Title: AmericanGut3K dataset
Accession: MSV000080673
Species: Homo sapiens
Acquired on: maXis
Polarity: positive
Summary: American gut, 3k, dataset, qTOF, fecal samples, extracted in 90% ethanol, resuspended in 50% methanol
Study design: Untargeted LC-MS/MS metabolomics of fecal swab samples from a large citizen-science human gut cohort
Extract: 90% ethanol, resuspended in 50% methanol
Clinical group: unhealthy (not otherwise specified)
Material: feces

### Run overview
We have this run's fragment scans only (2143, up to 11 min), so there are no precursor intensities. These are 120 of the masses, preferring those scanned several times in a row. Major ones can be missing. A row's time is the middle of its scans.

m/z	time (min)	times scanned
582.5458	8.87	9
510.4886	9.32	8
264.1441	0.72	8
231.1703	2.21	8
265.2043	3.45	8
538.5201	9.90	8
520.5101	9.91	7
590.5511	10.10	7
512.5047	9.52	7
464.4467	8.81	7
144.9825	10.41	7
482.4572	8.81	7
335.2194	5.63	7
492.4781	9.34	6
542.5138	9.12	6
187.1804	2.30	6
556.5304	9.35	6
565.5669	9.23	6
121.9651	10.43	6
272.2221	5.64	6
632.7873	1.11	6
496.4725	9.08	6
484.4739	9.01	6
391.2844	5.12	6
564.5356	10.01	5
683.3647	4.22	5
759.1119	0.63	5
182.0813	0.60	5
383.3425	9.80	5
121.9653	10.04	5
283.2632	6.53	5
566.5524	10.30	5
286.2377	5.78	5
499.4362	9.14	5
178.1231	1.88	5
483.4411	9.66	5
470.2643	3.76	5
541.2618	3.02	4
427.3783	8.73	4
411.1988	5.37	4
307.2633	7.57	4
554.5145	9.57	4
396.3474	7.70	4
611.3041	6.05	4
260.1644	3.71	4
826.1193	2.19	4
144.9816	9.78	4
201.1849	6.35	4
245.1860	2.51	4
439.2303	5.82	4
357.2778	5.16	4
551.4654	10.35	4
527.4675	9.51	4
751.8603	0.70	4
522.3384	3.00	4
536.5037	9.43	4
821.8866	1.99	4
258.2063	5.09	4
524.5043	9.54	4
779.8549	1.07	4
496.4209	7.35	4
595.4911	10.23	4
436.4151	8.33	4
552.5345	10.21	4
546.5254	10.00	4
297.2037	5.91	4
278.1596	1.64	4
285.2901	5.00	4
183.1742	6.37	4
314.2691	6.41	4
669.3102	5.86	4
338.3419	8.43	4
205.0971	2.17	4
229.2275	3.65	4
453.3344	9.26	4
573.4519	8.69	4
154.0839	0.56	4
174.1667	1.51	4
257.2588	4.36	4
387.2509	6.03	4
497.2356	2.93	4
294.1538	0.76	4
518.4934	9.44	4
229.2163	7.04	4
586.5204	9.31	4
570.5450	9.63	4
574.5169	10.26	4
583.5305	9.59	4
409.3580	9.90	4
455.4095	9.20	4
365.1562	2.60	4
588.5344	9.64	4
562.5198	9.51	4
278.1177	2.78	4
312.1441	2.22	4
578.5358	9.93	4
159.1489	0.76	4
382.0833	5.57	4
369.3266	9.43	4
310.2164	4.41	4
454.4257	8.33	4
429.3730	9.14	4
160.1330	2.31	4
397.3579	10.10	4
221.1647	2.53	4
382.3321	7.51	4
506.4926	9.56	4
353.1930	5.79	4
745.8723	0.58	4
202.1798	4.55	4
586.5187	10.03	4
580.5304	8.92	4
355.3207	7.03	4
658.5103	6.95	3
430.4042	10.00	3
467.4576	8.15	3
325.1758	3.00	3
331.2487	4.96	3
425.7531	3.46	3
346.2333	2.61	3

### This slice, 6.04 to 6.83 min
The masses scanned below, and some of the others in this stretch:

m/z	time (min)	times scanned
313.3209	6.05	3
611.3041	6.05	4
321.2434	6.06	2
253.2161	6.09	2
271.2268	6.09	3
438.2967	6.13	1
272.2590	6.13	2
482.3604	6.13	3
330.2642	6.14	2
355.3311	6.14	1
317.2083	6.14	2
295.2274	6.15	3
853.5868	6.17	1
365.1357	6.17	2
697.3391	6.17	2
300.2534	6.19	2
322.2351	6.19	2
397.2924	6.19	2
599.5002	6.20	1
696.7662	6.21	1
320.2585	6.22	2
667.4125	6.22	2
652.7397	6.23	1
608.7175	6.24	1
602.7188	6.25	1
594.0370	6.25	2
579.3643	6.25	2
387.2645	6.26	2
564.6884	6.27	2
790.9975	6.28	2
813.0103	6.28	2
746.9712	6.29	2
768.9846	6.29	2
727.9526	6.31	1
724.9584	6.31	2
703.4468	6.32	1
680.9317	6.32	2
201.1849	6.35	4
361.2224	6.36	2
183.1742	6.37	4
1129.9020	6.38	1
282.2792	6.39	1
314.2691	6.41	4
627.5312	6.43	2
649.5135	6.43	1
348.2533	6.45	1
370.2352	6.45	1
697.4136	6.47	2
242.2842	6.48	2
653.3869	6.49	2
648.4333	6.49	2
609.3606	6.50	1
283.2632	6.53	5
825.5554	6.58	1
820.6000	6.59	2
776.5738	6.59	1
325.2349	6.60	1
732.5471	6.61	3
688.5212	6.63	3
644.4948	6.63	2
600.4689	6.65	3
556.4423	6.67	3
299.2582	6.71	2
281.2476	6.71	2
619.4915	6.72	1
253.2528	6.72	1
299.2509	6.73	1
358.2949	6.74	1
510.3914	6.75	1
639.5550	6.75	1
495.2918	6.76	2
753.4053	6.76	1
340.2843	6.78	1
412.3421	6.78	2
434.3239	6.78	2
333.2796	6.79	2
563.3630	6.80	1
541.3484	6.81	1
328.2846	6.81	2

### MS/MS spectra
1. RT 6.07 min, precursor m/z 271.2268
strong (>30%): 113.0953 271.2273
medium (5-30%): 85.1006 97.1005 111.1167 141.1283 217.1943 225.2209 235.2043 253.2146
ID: Composition C16H31O3+; not identified further.
Peak assignments: 85.1006 C6H13+; 97.1005 C7H13+; 111.1167 C8H15+; 113.0953 C7H13O+; 217.1943 C16H25+ (3 H2O lost); 225.2209 C15H29O+ (CH2O2 lost); 235.2043 C16H27O+ (2 H2O lost); 253.2146 C16H29O2+ (H2O lost); 271.2273 C16H31O3+ (precursor)

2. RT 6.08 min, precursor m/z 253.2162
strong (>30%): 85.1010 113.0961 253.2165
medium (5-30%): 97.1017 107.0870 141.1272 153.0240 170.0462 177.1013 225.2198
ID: Composition C16H29O2+; not identified further.
Peak assignments: 85.1010 C6H13+; 97.1017 C7H13+; 113.0961 C7H13O+; 141.1272 C9H17O+; 225.2198 C15H29O+ (CO lost); 253.2165 C16H29O2+ (precursor)
Possible structures for C16H28O2 [M+H]+ (probability): tetradeca-9,12-dienyl acetate, CC=CCC=CCCCCCCCCOC(C)=O (7%); 9E,11-Tetradecadienyl acetate, CCC=CC=CCCCCCCCCOC(C)=O (4%); none of these (89%)

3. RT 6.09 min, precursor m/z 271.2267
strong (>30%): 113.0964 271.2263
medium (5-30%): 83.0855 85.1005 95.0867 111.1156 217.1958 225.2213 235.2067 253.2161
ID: Composition C16H31O3+; not identified further. A better scan would help confirm this.
Peak assignments: 83.0855 C6H11+; 85.1005 C6H13+; 111.1156 C8H15+; 113.0964 C7H13O+; 225.2213 C15H29O+ (CH2O2 lost); 253.2161 C16H29O2+ (H2O lost); 271.2263 C16H31O3+ (precursor)
Possible structures for C16H30O3 [M+H]+ (probability): 10-keto palmitic acid, CCCCCCC(=O)CCCCCCCCC(=O)O (8%); 13-oxohexadecanoic acid, CCCC(=O)CCCCCCCCCCCC(=O)O (6%); 8-Oxohexadecanoic acid, CCCCCCCCC(=O)CCCCCCC(=O)O (5%); 14-oxohexadecanoic acid, CCC(=O)CCCCCCCCCCCCC(=O)O (3%); none of these (78%)

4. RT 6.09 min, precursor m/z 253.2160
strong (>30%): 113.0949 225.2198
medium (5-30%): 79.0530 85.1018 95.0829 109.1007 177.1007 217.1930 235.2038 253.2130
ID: Ion formula probably C16H29O2+.
Peak assignments: 79.0530 C6H7+; 85.1018 C6H13+; 109.1007 C8H13+; 113.0949 C7H13O+; 225.2198 C15H29O+ (CO lost); 253.2130 C16H29O2+ (precursor)

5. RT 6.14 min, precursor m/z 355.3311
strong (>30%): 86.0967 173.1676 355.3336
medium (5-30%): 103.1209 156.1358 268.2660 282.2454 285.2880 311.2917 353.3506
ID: Small ions: 86.0967 C5H12N+.

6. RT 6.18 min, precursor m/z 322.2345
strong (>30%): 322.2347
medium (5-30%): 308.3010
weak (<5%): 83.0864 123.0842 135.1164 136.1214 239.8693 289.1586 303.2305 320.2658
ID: Ion formula probably C17H33NNaO3+. Another ion of the same compound would help confirm this.

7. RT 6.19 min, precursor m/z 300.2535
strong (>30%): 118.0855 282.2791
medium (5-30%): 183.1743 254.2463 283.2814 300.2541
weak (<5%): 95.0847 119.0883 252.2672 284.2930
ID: Likely formula C17H33NO3 ([M+H]+, ion C17H34NO3+). Class: Carboxylic acids and derivatives.
Peak assignments: 118.0855 C5H12NO2+; 183.1743 C12H23O+; 254.2463 C16H32NO+ (CH2O2 lost); 300.2541 C17H34NO3+ (precursor)
Possible structures for C17H33NO3 [M+H]+ (probability): Val-C12:0, CCCCCCCCCCCC(=O)NC(C(=O)O)C(C)C (21%); 2-(dodecanoylamino)pentanoic acid, CCCCCCCCCCCC(=O)NC(CCC)C(=O)O (10%); none of these (69%)

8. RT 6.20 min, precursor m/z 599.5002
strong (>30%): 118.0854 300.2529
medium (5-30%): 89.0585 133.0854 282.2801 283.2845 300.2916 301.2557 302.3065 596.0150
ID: Appears at about the same time as scan 7, and the two masses fit one molecule, C17H33NO3, as [M+H]+ there and [2M+H]+ here. The ion is then C34H67N2O6+.
Peak assignments: 118.0854 C5H12NO2+; 300.2529 C17H34NO3+

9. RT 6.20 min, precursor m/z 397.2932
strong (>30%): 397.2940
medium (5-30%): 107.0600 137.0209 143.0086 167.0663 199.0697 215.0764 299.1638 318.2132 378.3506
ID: Small ions: 107.0600 C6H7N2+.

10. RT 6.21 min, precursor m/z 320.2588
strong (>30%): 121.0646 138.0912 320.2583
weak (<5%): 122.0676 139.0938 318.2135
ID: [M+H]+ of C20H33NO2; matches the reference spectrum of CCCCCCCCCCCC(=O)NCCc1ccc(O)cc1. Chain, branch and double-bond positions are not determined.
Peak assignments: 121.0646 C8H9O+; 138.0912 C8H12NO+

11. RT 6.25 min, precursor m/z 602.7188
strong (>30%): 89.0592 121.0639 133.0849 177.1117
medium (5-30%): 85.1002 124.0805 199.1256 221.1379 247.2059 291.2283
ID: Small ions: 89.0592 C4H9O2+.

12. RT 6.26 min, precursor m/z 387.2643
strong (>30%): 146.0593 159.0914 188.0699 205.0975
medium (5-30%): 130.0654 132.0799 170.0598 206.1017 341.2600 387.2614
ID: N-Lauroyl Tryptophan, C23H34N2O3, [M+H]+, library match (level 2). SMILES C(=O)(O)C(Cc1c[nH]c2ccccc12)NC(=O)CCCCCCCCCCC Chain, branch and double-bond positions are not determined. (Organic acids and derivatives > Carboxylic acids and derivatives).
Peak assignments: 130.0654 C9H8N+; 132.0799 C9H10N+; 146.0593 C9H8NO+; 159.0914 C10H11N2+; 170.0598 C11H8NO+; 188.0699 C11H10NO2+; 205.0975 C11H13N2O2+; 387.2614 C23H35N2O3+ (precursor)

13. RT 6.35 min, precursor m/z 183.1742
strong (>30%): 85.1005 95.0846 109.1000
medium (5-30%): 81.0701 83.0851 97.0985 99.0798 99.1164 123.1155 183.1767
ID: Composition C12H23O+; not identified further. Another ion of the same compound would help confirm this.
Peak assignments: 81.0701 C6H9+; 83.0851 C6H11+; 85.1005 C6H13+ (C6H10O lost); 95.0846 C7H11+ (C5H12O lost); 99.0798 C6H11O+ (C6H12 lost); 99.1164 C7H15+ (C5H8O lost); 109.1000 C8H13+ (C4H10O lost); 123.1155 C9H15+ (C3H8O lost)

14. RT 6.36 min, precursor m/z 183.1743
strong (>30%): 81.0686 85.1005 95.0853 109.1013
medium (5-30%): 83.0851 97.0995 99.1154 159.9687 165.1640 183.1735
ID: Composition C12H23O+; not identified further.
Peak assignments: 83.0851 C6H11+; 85.1005 C6H13+ (C6H10O lost); 95.0853 C7H11+ (C5H12O lost); 109.1013 C8H13+ (C4H10O lost); 165.1640 C12H21+ (H2O lost); 183.1735 C12H23O+ (precursor)

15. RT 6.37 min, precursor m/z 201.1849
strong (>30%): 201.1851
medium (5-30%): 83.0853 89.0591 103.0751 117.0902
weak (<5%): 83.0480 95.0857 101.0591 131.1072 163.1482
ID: Composition C12H25O2+; not identified further. Class: Fatty Acyls.
Peak assignments: 83.0480 C5H7O+; 83.0853 C6H11+; 95.0857 C7H11+; 101.0591 C5H9O2+; 103.0751 C5H11O2+ (C7H14 lost); 117.0902 C6H13O2+ (C6H12 lost); 131.1072 C7H15O2+ (C5H10 lost); 201.1851 C12H25O2+ (precursor)

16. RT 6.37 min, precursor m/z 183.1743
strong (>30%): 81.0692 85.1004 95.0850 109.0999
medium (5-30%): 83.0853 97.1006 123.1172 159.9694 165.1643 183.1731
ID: Composition C12H23O+; not identified further.
Peak assignments: 81.0692 C6H9+; 83.0853 C6H11+; 85.1004 C6H13+ (C6H10O lost); 95.0850 C7H11+ (C5H12O lost); 97.1006 C7H13+ (C5H10O lost); 109.0999 C8H13+ (C4H10O lost); 123.1172 C9H15+ (C3H8O lost); 165.1643 C12H21+ (H2O lost); 183.1731 C12H23O+ (precursor)

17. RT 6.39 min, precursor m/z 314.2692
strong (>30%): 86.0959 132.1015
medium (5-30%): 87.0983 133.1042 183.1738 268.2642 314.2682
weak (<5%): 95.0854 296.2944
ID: Composition C18H36NO3+; not identified further. Class: Carboxylic acids and derivatives.
Peak assignments: 86.0959 C5H12N+; 95.0854 C7H11+; 132.1015 C6H14NO2+; 183.1738 C12H23O+; 314.2682 C18H36NO3+ (precursor)

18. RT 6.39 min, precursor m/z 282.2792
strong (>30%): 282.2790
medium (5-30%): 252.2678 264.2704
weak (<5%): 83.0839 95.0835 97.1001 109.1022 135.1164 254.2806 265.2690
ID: Composition C18H36NO+; not identified further.
Peak assignments: 97.1001 C7H13+; 135.1164 C10H15+; 252.2678 C17H34N+ (CH2O lost); 282.2790 C18H36NO+ (precursor)

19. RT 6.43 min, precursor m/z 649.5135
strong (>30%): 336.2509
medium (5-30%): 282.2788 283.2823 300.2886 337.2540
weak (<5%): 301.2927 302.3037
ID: Composition C36H70N2NaO6+; not identified further. Another ion of the same compound would help confirm this.
Peak assignments: 282.2788 C18H36NO+; 300.2886 C18H38NO2+; 302.3037 C18H40NO2+; 336.2509 C18H35NNaO3+

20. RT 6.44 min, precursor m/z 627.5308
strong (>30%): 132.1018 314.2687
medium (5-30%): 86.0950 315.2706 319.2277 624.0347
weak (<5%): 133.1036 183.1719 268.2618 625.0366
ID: Composition C36H71N2O6+; not identified further. Class: Carboxylic acids and derivatives.
Peak assignments: 132.1018 C6H14NO2+; 268.2618 C17H34NO+; 314.2687 C18H36NO3+

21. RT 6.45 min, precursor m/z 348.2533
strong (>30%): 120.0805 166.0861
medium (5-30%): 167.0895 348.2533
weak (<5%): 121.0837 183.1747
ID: [M+H]+, C21H33NO3, CCCCCCCCCCCC(=O)NC(Cc1ccccc1)C(=O)O, N-Dodecanoylphenylalanine [level 2] Branching and double-bond position are not determined by this spectrum.
Peak assignments: 120.0805 C8H10N+; 166.0861 C9H12NO2+; 183.1747 C12H23O+; 348.2533 C21H34NO3+ (precursor)

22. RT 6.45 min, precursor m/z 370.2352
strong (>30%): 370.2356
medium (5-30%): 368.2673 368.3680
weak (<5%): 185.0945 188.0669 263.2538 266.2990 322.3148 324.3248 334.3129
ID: Elutes with scan 21, and together they fit one molecule, C21H33NO3, as [M+H]+ there and [M+Na]+ here. The ion is then C21H33NNaO3+.

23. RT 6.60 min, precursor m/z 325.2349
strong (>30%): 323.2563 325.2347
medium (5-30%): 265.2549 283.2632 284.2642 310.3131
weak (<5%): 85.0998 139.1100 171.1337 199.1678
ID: Composition C17H34NaO4+; not identified further. Another ion of the same compound would help confirm this.

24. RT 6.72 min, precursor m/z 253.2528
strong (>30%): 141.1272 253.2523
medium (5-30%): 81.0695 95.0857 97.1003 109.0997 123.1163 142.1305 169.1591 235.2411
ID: Likely formula C17H32O ([M+H]+, ion C17H33O+).
Peak assignments: 81.0695 C6H9+; 95.0857 C7H11+; 97.1003 C7H13+; 123.1163 C9H15+; 141.1272 C9H17O+; 169.1591 C11H21O+ (C6H12 lost); 235.2411 C17H31+ (H2O lost); 253.2523 C17H33O+ (precursor)

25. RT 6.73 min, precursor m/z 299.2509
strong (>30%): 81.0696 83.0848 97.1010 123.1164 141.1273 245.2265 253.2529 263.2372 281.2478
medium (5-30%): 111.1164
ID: Small ions: 123.1164 C9H15+, 111.1164 C8H15+, 97.1010 C7H13+, 83.0848 C6H11+, 81.0696 C6H9+.

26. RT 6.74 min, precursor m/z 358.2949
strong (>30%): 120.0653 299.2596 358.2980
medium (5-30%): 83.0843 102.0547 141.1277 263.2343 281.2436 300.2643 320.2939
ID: Composition C20H40NO4+; not identified further.

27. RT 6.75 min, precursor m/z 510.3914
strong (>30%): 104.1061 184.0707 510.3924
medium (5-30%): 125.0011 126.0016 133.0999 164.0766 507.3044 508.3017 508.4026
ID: Likely formula C26H56NO6P ([M+H]+, ion C26H57NO6P+).

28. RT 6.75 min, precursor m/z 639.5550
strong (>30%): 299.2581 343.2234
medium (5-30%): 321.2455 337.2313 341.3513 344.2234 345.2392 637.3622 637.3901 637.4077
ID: Ion formula probably C39H75O6+. A better scan would help confirm this.

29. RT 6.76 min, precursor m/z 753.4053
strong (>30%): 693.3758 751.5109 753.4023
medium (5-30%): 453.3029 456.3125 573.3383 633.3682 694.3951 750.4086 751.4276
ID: Not annotated.

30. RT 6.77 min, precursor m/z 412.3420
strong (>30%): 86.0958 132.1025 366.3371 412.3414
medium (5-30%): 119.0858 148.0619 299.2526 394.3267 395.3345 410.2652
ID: Composition C24H46NO4+; not identified further. A better scan would help confirm this.

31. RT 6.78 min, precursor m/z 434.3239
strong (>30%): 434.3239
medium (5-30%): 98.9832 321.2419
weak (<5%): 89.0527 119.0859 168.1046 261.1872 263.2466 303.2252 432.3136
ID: Composition C24H45NNaO4+; not identified further. Another ion of the same compound would help confirm this.

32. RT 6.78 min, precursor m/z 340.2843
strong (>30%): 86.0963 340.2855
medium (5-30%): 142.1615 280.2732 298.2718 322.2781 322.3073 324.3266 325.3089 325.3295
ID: Composition C20H38NO3+; not identified further.

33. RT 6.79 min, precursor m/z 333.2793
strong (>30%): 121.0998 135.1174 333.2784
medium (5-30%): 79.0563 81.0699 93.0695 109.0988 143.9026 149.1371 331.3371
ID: Likely formula C22H36O2 ([M+H]+, ion C22H37O2+).

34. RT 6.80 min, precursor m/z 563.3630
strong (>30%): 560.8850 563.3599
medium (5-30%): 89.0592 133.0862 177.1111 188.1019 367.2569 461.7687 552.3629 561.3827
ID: Small ions: 89.0592 C4H9O2+.

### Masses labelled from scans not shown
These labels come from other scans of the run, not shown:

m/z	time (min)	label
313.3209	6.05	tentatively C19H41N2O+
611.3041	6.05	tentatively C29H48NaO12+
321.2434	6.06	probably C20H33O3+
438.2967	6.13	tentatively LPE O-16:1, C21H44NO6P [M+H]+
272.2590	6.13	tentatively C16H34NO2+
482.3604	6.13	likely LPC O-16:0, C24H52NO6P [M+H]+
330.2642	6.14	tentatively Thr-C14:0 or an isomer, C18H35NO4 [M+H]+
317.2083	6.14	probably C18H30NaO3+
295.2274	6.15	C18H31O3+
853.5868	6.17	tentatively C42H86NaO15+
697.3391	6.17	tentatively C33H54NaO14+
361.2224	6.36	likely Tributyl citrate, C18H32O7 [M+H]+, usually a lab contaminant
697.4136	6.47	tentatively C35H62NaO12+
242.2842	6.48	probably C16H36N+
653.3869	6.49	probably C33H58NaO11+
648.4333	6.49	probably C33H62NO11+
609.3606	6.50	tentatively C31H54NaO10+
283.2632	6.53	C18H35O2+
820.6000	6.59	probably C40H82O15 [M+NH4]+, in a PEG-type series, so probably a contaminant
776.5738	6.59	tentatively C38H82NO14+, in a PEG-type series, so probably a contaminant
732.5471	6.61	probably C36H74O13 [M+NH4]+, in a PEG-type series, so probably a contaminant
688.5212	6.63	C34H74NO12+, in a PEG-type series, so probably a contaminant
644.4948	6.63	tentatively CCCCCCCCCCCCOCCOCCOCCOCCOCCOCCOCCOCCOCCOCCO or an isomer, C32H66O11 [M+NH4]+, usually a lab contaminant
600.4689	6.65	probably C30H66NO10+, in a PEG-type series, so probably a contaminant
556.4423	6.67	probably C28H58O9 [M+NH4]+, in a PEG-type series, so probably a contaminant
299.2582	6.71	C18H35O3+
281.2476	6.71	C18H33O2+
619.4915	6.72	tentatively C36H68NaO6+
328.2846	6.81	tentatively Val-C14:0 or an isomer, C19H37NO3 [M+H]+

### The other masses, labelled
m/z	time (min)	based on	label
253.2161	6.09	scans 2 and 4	C16H29O2+
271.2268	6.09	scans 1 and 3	C16H31O3+
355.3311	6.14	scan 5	unassigned
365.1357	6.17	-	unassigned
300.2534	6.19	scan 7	probably C17H33NO3 [M+H]+
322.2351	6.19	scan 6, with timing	probably [M+Na]+ of the molecule that gives 300.2534 (C17H33NO3)
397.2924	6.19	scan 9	unassigned
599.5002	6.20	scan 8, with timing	probably [2M+H]+ of the molecule that gives 300.2534 (C17H33NO3)
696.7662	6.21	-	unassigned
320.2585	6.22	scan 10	putatively CCCCCCCCCCCC(=O)NCCc1ccc(O)cc1 or an isomer, C20H33NO2 [M+H]+
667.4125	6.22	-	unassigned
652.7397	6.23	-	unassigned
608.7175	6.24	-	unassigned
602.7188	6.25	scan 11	unassigned
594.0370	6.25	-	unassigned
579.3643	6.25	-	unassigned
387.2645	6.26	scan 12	putatively N-Lauroyl Tryptophan or an isomer, C23H34N2O3 [M+H]+
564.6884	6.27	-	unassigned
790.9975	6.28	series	likely an ethoxylated polymer, in a series 44.026 Da apart in neutral mass
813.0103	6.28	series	likely an ethoxylated polymer, in a series 44.026 Da apart in neutral mass
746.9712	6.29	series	likely an ethoxylated polymer, in a series 44.026 Da apart in neutral mass
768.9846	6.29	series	likely an ethoxylated polymer, in a series 44.026 Da apart in neutral mass
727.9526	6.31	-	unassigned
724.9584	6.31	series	likely an ethoxylated polymer, in a series 44.026 Da apart in neutral mass
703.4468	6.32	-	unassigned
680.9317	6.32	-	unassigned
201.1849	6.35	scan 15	C12H25O2+
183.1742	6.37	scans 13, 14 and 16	probably C12H23O+
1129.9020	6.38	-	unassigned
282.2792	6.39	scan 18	C18H36NO+
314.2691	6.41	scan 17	C18H36NO3+
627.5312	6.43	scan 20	C36H71N2O6+
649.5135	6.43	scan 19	probably C36H70N2NaO6+
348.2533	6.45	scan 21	putatively N-Dodecanoylphenylalanine or an isomer, C21H33NO3 [M+H]+
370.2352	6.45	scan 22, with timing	probably [M+Na]+ of the molecule that gives 348.2533 (putatively N-Dodecanoylphenylalanine or an isomer)
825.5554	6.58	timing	probably [M+Na]+ of the molecule that gives 820.6000 (C40H82O15), in a PEG-type series, so probably a contaminant
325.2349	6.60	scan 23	probably C17H34NaO4+
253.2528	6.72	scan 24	probably C17H32O [M+H]+
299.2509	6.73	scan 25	unassigned
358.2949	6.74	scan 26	probably C20H40NO4+
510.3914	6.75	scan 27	probably C26H56NO6P [M+H]+
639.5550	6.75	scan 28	tentatively C39H75O6+
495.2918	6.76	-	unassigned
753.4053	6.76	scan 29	unassigned
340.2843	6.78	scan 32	probably C20H38NO3+
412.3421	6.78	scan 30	probably C24H46NO4+
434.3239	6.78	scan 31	probably C24H45NNaO4+
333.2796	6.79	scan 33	probably C22H36O2 [M+H]+
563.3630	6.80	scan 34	unassigned
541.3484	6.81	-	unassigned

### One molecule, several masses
- At 6.19 min, 3 masses probably come from one molecule, C17H33NO3: 300.2534 [M+H]+, 322.2351 [M+Na]+ and 599.5002 [2M+H]+.
- At 6.45 min, 2 masses probably come from one molecule, putatively N-Dodecanoylphenylalanine or an isomer (C21H33NO3): 348.2533 [M+H]+ and 370.2352 [M+Na]+.
- At 6.59 min, 2 masses probably come from one molecule, C40H82O15, in a PEG-type series, so probably a contaminant: 820.6000 [M+NH4]+ and 825.5554 [M+Na]+.